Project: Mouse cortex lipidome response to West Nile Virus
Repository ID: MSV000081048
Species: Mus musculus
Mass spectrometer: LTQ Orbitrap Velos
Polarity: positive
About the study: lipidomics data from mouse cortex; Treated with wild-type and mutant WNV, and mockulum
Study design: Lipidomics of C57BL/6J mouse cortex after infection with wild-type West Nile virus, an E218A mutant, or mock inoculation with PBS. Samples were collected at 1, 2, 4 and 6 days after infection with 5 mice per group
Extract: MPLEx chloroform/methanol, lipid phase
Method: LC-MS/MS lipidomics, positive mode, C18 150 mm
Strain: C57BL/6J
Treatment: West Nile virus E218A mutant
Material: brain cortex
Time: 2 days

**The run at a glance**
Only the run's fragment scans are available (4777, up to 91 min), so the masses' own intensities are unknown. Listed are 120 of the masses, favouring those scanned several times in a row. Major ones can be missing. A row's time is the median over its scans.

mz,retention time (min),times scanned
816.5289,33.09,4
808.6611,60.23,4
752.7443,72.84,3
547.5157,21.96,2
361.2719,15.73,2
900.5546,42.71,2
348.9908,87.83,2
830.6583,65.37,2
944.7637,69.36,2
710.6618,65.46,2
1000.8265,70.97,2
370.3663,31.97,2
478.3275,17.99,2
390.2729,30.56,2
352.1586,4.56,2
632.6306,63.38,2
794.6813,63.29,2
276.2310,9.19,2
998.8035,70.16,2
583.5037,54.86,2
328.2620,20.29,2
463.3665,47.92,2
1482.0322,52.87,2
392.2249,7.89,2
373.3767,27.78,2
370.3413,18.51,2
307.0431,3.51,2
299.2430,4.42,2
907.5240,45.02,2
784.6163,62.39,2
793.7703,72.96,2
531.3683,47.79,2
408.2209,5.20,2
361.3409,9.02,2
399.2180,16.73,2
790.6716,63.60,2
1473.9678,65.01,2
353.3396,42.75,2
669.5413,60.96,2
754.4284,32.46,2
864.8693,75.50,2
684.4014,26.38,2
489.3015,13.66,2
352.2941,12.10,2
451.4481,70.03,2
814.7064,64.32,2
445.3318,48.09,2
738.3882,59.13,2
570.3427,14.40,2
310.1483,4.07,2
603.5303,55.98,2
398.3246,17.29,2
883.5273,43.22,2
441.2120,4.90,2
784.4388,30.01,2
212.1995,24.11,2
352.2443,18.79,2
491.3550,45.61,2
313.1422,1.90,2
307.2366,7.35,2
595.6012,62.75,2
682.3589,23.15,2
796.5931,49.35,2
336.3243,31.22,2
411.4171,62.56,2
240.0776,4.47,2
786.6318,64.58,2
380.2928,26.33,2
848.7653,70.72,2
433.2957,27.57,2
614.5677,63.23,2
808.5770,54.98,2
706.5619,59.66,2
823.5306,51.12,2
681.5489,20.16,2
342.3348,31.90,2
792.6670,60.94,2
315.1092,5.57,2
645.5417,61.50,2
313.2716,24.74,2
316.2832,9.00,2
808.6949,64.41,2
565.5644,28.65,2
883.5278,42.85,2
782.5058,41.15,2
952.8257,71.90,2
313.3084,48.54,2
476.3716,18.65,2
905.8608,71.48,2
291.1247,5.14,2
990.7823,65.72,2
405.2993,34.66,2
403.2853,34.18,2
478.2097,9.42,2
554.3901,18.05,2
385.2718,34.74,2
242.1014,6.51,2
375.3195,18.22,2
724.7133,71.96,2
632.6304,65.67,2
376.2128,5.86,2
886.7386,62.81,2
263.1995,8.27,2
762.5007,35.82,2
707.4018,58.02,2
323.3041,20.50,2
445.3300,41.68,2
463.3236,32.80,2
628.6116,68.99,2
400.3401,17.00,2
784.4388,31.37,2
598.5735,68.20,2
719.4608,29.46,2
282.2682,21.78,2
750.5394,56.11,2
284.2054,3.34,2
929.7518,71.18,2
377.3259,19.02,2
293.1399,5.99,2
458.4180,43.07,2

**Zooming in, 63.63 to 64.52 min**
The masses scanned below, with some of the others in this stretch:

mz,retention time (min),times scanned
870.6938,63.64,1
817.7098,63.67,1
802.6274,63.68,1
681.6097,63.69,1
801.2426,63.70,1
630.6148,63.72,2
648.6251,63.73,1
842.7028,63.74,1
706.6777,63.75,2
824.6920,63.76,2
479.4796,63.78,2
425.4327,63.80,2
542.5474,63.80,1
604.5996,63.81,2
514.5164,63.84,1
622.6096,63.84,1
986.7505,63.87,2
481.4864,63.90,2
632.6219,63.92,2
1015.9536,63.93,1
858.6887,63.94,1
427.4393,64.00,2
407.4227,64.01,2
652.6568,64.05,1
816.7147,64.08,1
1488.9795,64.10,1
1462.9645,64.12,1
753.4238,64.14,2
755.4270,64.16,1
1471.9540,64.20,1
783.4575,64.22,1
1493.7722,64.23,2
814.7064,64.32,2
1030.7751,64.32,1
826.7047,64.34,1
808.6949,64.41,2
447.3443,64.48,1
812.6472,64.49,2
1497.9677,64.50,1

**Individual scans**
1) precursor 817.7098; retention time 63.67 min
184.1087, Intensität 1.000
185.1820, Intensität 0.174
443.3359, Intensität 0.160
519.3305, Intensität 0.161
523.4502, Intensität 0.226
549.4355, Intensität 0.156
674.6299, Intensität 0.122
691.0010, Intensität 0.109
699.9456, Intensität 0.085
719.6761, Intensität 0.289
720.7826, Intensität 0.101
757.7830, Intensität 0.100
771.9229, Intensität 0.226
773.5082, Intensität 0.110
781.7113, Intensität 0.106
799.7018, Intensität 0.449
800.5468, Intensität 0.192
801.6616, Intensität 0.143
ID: Best ion formula, uncertain: C47H98N2O6P+. A better scan would help confirm this.

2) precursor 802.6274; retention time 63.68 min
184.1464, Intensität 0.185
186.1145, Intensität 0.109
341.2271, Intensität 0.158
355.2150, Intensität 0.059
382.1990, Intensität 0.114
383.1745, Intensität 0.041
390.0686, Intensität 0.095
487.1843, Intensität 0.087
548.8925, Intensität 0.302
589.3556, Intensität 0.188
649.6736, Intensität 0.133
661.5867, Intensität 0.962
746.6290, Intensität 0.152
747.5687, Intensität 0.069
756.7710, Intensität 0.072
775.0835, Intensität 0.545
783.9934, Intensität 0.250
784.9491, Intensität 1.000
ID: Best ion formula, uncertain: C45H89NO8P+. A better scan would help confirm this.

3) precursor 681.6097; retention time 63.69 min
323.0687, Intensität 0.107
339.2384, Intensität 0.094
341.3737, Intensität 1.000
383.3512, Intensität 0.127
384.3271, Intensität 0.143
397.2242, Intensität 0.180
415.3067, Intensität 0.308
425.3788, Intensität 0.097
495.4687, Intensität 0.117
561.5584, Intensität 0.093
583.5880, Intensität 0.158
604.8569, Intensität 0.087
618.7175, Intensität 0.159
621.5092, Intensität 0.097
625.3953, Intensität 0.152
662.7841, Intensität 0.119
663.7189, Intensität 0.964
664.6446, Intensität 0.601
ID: Best ion formula, uncertain: C41H81N2O5+. A better scan would help confirm this. Some main peaks are unassigned, so the spectrum may be mixed.

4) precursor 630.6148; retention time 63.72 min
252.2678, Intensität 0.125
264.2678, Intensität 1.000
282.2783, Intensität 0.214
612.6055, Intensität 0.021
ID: Tentatively the lipid Cer 42:2;O2 (C42H81NO3, [M+H-H2O]+). Confidence 0.51.
Peak formulas, by exact mass: 252.2678 C17H34N+; 264.2678 C18H34N+; 282.2783 C18H36NO+

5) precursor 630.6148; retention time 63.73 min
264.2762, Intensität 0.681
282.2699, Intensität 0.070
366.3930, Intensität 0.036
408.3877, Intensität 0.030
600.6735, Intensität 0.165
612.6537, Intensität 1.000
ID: Composition C42H80NO2+; not identified further. A better scan would help confirm this. Some main peaks are unassigned, so the spectrum may be mixed.

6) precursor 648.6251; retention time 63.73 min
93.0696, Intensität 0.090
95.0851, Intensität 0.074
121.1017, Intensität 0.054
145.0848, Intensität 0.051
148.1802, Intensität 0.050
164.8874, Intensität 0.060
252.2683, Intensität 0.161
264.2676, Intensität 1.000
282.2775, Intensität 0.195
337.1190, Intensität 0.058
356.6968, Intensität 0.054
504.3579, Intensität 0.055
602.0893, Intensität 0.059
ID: ceramide; Cer 18:1;O2/24:1; C42H81NO3; [M+H]+.
Peak formulas, by exact mass: 93.0696 C7H9+; 95.0851 C7H11+; 121.1017 C9H13+; 145.0848 C7H13O3+; 252.2683 C17H34N+; 264.2676 C18H34N+; 282.2775 C18H36NO+

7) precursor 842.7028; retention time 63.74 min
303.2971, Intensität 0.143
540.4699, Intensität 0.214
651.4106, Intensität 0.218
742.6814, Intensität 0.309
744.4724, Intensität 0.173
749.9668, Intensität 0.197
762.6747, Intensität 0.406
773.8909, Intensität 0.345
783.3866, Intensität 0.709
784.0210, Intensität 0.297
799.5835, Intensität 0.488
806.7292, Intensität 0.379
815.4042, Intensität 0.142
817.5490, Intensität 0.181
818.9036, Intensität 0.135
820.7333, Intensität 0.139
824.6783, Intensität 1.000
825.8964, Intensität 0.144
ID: Best ion formula, uncertain: C49H96NO9+. This ion alone may not settle the call.

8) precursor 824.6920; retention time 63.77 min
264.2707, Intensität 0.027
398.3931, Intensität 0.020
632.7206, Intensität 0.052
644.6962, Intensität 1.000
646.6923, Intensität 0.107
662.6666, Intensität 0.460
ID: Composition C49H94NO8+; not identified further. A better scan would help confirm this.

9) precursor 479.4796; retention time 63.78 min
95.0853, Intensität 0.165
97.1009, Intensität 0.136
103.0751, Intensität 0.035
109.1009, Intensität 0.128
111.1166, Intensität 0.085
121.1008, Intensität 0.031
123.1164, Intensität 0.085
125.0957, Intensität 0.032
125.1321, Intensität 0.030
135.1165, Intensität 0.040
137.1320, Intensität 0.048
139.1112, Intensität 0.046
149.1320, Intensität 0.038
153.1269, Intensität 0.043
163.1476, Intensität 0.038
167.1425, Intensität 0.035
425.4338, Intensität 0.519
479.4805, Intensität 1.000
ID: Best ion formula, uncertain: C32H63O2+. Confidence 0.58.
Peak formulas, by exact mass: 95.0853 C7H11+; 97.1009 C7H13+; 103.0751 C5H11O2+; 109.1009 C8H13+; 111.1166 C8H15+; 121.1008 C9H13+; 123.1164 C9H15+; 125.0957 C8H13O+; 125.1321 C9H17+; 135.1165 C10H15+; 137.1320 C10H17+; 139.1112 C9H15O+; 149.1320 C11H17+; 153.1269 C10H17O+; 163.1476 C12H19+; 167.1425 C11H19O+; 425.4338 C28H57O2+ loss of C4H6; 479.4805 precursor

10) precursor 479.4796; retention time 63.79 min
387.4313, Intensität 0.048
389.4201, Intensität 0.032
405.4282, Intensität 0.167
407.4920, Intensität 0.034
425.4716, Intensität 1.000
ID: Best ion formula, uncertain: C32H63O2+. This ion alone may not settle the call. Confidence 0.60.
Peak formulas, by exact mass: 425.4716 C29H61O+ loss of C3H2O

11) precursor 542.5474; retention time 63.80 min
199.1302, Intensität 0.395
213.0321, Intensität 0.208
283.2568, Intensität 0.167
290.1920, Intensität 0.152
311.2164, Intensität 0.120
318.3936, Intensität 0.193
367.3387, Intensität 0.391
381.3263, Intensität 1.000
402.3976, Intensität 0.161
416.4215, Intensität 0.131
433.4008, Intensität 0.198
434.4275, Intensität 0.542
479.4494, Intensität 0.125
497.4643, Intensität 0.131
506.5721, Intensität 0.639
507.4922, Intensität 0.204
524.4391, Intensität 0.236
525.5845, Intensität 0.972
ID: Best ion formula, uncertain: C34H72NO3+. Some main peaks are unassigned, so the spectrum may be mixed.

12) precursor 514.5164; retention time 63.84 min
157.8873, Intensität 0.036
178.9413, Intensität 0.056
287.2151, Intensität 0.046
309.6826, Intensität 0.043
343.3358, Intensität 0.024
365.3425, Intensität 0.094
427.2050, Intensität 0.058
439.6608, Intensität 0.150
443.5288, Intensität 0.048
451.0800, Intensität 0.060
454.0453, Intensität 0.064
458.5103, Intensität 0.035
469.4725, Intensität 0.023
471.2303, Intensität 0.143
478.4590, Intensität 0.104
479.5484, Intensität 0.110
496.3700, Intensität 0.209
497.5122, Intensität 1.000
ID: Best ion formula, uncertain: C32H68NO3+. A better scan would help confirm this.

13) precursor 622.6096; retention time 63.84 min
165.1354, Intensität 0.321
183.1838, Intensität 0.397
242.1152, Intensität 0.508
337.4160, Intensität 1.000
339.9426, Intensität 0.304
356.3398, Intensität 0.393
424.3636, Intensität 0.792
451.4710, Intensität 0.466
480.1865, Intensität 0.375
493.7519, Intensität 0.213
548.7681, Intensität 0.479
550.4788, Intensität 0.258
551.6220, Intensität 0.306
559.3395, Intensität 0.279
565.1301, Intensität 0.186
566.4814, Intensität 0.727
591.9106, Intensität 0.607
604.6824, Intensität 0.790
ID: Best ion formula, uncertain: C40H80NO3+. A better scan would help confirm this. Some main peaks are unassigned, so the spectrum may be mixed.

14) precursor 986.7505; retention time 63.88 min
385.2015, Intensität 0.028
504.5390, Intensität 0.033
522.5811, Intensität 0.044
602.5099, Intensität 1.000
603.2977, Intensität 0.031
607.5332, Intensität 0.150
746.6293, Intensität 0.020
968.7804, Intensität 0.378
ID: Best ion formula, uncertain: C59H105NO8P+. A better scan would help confirm this.

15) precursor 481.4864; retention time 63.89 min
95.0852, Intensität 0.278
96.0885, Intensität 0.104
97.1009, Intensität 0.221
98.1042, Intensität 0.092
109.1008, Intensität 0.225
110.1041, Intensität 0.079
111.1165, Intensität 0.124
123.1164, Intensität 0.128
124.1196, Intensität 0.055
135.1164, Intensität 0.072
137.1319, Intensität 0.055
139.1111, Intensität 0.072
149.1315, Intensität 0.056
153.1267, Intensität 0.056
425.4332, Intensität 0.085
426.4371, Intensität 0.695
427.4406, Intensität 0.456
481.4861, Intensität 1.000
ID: Small ions: 149.1315 C11H17+, 139.1111 C9H15O+, 137.1319 C10H17+, 135.1164 C10H15+, 123.1164 C9H15+, 111.1165 C8H15+, 109.1008 C8H13+, 97.1009 C7H13+, 95.0852 C7H11+. No formula scored well. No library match.

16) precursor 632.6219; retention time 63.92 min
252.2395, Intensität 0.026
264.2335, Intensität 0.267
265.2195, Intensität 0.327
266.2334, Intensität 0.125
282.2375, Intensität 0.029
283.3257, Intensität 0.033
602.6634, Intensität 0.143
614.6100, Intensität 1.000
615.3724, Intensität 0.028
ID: Best ion formula, uncertain: C42H80NO2+. The selected precursor is its M+2 isotope peak.

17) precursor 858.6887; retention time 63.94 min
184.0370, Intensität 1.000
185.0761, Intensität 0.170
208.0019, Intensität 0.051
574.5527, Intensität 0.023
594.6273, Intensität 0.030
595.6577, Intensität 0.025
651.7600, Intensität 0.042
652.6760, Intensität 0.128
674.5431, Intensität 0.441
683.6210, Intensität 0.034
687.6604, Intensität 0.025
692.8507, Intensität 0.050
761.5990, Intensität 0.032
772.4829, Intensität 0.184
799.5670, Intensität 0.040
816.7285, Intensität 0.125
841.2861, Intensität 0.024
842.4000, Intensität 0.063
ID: Tentatively the lipid PC 41:1 (C49H96NO8P, [M+H]+). A better scan would help confirm this. Confidence 0.69.
Peak formulas, by exact mass: 184.0370 C4H11NO5P+; 652.6760 C46H86N+

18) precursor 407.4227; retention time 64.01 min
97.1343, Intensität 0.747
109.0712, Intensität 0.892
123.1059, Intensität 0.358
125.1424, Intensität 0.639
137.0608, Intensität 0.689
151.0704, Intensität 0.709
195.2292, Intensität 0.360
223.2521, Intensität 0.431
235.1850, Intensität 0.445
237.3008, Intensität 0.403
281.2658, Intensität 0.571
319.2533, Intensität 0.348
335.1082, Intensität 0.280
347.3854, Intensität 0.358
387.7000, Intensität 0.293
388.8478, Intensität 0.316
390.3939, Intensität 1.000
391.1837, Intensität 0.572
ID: Composition C28H55O+; not identified further. A better scan would help confirm this.

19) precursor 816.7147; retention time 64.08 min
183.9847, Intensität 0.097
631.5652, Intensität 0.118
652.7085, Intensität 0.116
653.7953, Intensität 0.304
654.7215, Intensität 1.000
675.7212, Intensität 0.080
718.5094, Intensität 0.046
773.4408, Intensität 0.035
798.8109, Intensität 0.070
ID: Best ion formula, uncertain: C48H96NO8+. The selected precursor is its M+2 isotope peak.

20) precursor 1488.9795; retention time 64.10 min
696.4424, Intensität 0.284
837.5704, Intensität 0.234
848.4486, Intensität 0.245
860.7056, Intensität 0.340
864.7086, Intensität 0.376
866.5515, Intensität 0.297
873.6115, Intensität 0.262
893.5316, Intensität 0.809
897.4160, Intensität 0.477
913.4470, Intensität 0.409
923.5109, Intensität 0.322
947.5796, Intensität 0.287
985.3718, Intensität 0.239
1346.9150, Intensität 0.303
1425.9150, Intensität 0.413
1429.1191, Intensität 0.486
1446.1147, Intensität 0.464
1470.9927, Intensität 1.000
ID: Best ion formula, uncertain: C83H144NO17P2+. Some main peaks are unassigned, so the spectrum may be mixed.

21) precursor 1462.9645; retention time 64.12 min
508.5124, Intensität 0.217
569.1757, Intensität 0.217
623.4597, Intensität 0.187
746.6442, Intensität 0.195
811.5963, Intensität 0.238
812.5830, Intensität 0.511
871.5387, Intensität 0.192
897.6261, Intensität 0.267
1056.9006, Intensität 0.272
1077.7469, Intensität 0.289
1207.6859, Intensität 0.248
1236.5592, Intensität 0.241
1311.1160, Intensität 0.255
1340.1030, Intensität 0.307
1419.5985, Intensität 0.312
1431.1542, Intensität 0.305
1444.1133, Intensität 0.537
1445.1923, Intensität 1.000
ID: Best ion formula, uncertain: C81H142NO17P2+. Some main peaks are unassigned, so the spectrum may be mixed.

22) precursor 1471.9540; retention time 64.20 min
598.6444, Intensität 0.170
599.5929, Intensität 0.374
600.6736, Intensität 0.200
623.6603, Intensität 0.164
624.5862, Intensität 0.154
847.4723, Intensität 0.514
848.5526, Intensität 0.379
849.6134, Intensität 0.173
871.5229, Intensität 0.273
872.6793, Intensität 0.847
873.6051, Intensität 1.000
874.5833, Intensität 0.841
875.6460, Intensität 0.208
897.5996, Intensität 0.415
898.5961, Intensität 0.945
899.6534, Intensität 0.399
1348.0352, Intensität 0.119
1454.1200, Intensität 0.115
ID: Best ion formula, uncertain: C81H142NaO17P2+. A better scan would help confirm this. Some main peaks are unassigned, so the spectrum may be mixed.

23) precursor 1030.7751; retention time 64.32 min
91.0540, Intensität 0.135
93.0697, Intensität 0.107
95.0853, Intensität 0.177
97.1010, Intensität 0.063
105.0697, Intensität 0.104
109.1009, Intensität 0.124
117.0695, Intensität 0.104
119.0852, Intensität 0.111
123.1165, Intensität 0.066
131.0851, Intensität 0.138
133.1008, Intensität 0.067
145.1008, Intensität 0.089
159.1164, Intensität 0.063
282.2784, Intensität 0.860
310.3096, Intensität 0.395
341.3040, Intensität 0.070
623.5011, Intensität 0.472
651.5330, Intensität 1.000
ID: Best ion formula, uncertain: C61H109NO9P+. A better scan would help confirm this. Confidence 0.70.
Candidates for C61H108NO9P [M+H]+, with the chance of each: CCC=CCC=CCC=CCCCCCCCCCC(=O)OCC(COP(=O)(O)OCCNC(=O)CCCCCCCCCCCCCCC)OC(=O)CCCCCCCCCC=CCC=CCC=CCC (0.06); CCC=CCC=CCC=CCC=CCC=CCC=CCCCCCCCCCCCCCCCCC(=O)OCC(COP(=O)(O)OCCNC(=O)CCCCCCCCCCCCCCC)OC(=O)CCC (0.03); CCC=CCC=CCC=CCCCCCCCCCC(=O)OC(COC(=O)CCCCCCC=CCC=CCC=CCCCCC)COP(=O)(O)OCCNC(=O)CCCCCCCCCCCCCCC (0.03); other (0.88)
Peak formulas, by exact mass: 91.0540 C7H7+; 93.0697 C7H9+; 95.0853 C7H11+; 97.1010 C7H13+; 105.0697 C8H9+; 109.1009 C8H13+; 117.0695 C9H9+; 119.0852 C9H11+; 123.1165 C9H15+; 131.0851 C10H11+; 133.1008 C10H13+; 145.1008 C11H13+; 159.1164 C12H15+; 282.2784 C18H36NO+; 310.3096 C20H40NO+; 341.3040 C21H41O3+

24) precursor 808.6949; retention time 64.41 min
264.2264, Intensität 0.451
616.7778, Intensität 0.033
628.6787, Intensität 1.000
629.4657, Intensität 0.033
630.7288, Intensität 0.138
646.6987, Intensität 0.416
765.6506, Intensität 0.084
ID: Composition C49H94NO7+; not identified further. A better scan would help confirm this.

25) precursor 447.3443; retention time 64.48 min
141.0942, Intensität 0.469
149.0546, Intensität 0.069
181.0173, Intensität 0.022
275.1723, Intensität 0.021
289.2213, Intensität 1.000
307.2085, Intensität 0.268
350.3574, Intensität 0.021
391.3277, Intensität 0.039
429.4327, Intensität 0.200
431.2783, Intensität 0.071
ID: Best ion formula, uncertain: C28H47O4+. A better scan would help confirm this. Some main peaks are unassigned, so the spectrum may be mixed.

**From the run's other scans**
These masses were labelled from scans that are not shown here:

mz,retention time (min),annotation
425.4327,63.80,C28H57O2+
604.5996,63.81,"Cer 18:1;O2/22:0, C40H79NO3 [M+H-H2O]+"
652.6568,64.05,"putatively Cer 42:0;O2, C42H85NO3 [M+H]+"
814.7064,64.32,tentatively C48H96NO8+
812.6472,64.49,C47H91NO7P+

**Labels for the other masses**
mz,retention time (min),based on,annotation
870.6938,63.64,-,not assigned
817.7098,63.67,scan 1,tentatively C47H98N2O6P+
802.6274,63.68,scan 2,tentatively C45H89NO8P+
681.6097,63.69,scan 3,tentatively C41H81N2O5+ (the spectrum may be mixed)
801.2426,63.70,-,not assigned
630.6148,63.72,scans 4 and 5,"tentatively Cer 42:2;O2, C42H81NO3 [M+H-H2O]+"
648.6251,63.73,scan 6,"Cer 18:1;O2/24:1, C42H81NO3 [M+H]+"
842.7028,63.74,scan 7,tentatively C49H96NO9+
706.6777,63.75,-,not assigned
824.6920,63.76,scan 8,probably C49H94NO8+
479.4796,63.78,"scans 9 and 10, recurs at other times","tentatively C32H63O2+ (perhaps background, or a peak's tail)"
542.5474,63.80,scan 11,tentatively C34H72NO3+ (the spectrum may be mixed)
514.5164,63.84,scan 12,tentatively C32H68NO3+
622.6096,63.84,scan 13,tentatively C40H80NO3+ (the spectrum may be mixed)
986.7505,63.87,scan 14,tentatively C59H105NO8P+
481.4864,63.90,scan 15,not assigned
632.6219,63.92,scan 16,perhaps an isotope peak of C42H80NO2+
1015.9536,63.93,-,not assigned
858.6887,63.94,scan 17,"tentatively PC 41:1, C49H96NO8P [M+H]+"
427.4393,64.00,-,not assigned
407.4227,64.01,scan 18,probably C28H55O+
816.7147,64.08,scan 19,perhaps an isotope peak of C48H96NO8+
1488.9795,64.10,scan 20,tentatively C83H144NO17P2+ (the spectrum may be mixed)
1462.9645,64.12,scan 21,tentatively C81H142NO17P2+ (the spectrum may be mixed)
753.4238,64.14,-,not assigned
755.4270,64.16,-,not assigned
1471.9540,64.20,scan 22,tentatively C81H142NaO17P2+ (the spectrum may be mixed)
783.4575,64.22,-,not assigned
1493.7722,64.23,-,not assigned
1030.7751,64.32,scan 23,tentatively C61H109NO9P+
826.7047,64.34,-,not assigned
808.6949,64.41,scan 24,probably C49H94NO7+
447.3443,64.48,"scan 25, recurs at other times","tentatively C28H47O4+ (the spectrum may be mixed) (perhaps background, or a peak's tail)"
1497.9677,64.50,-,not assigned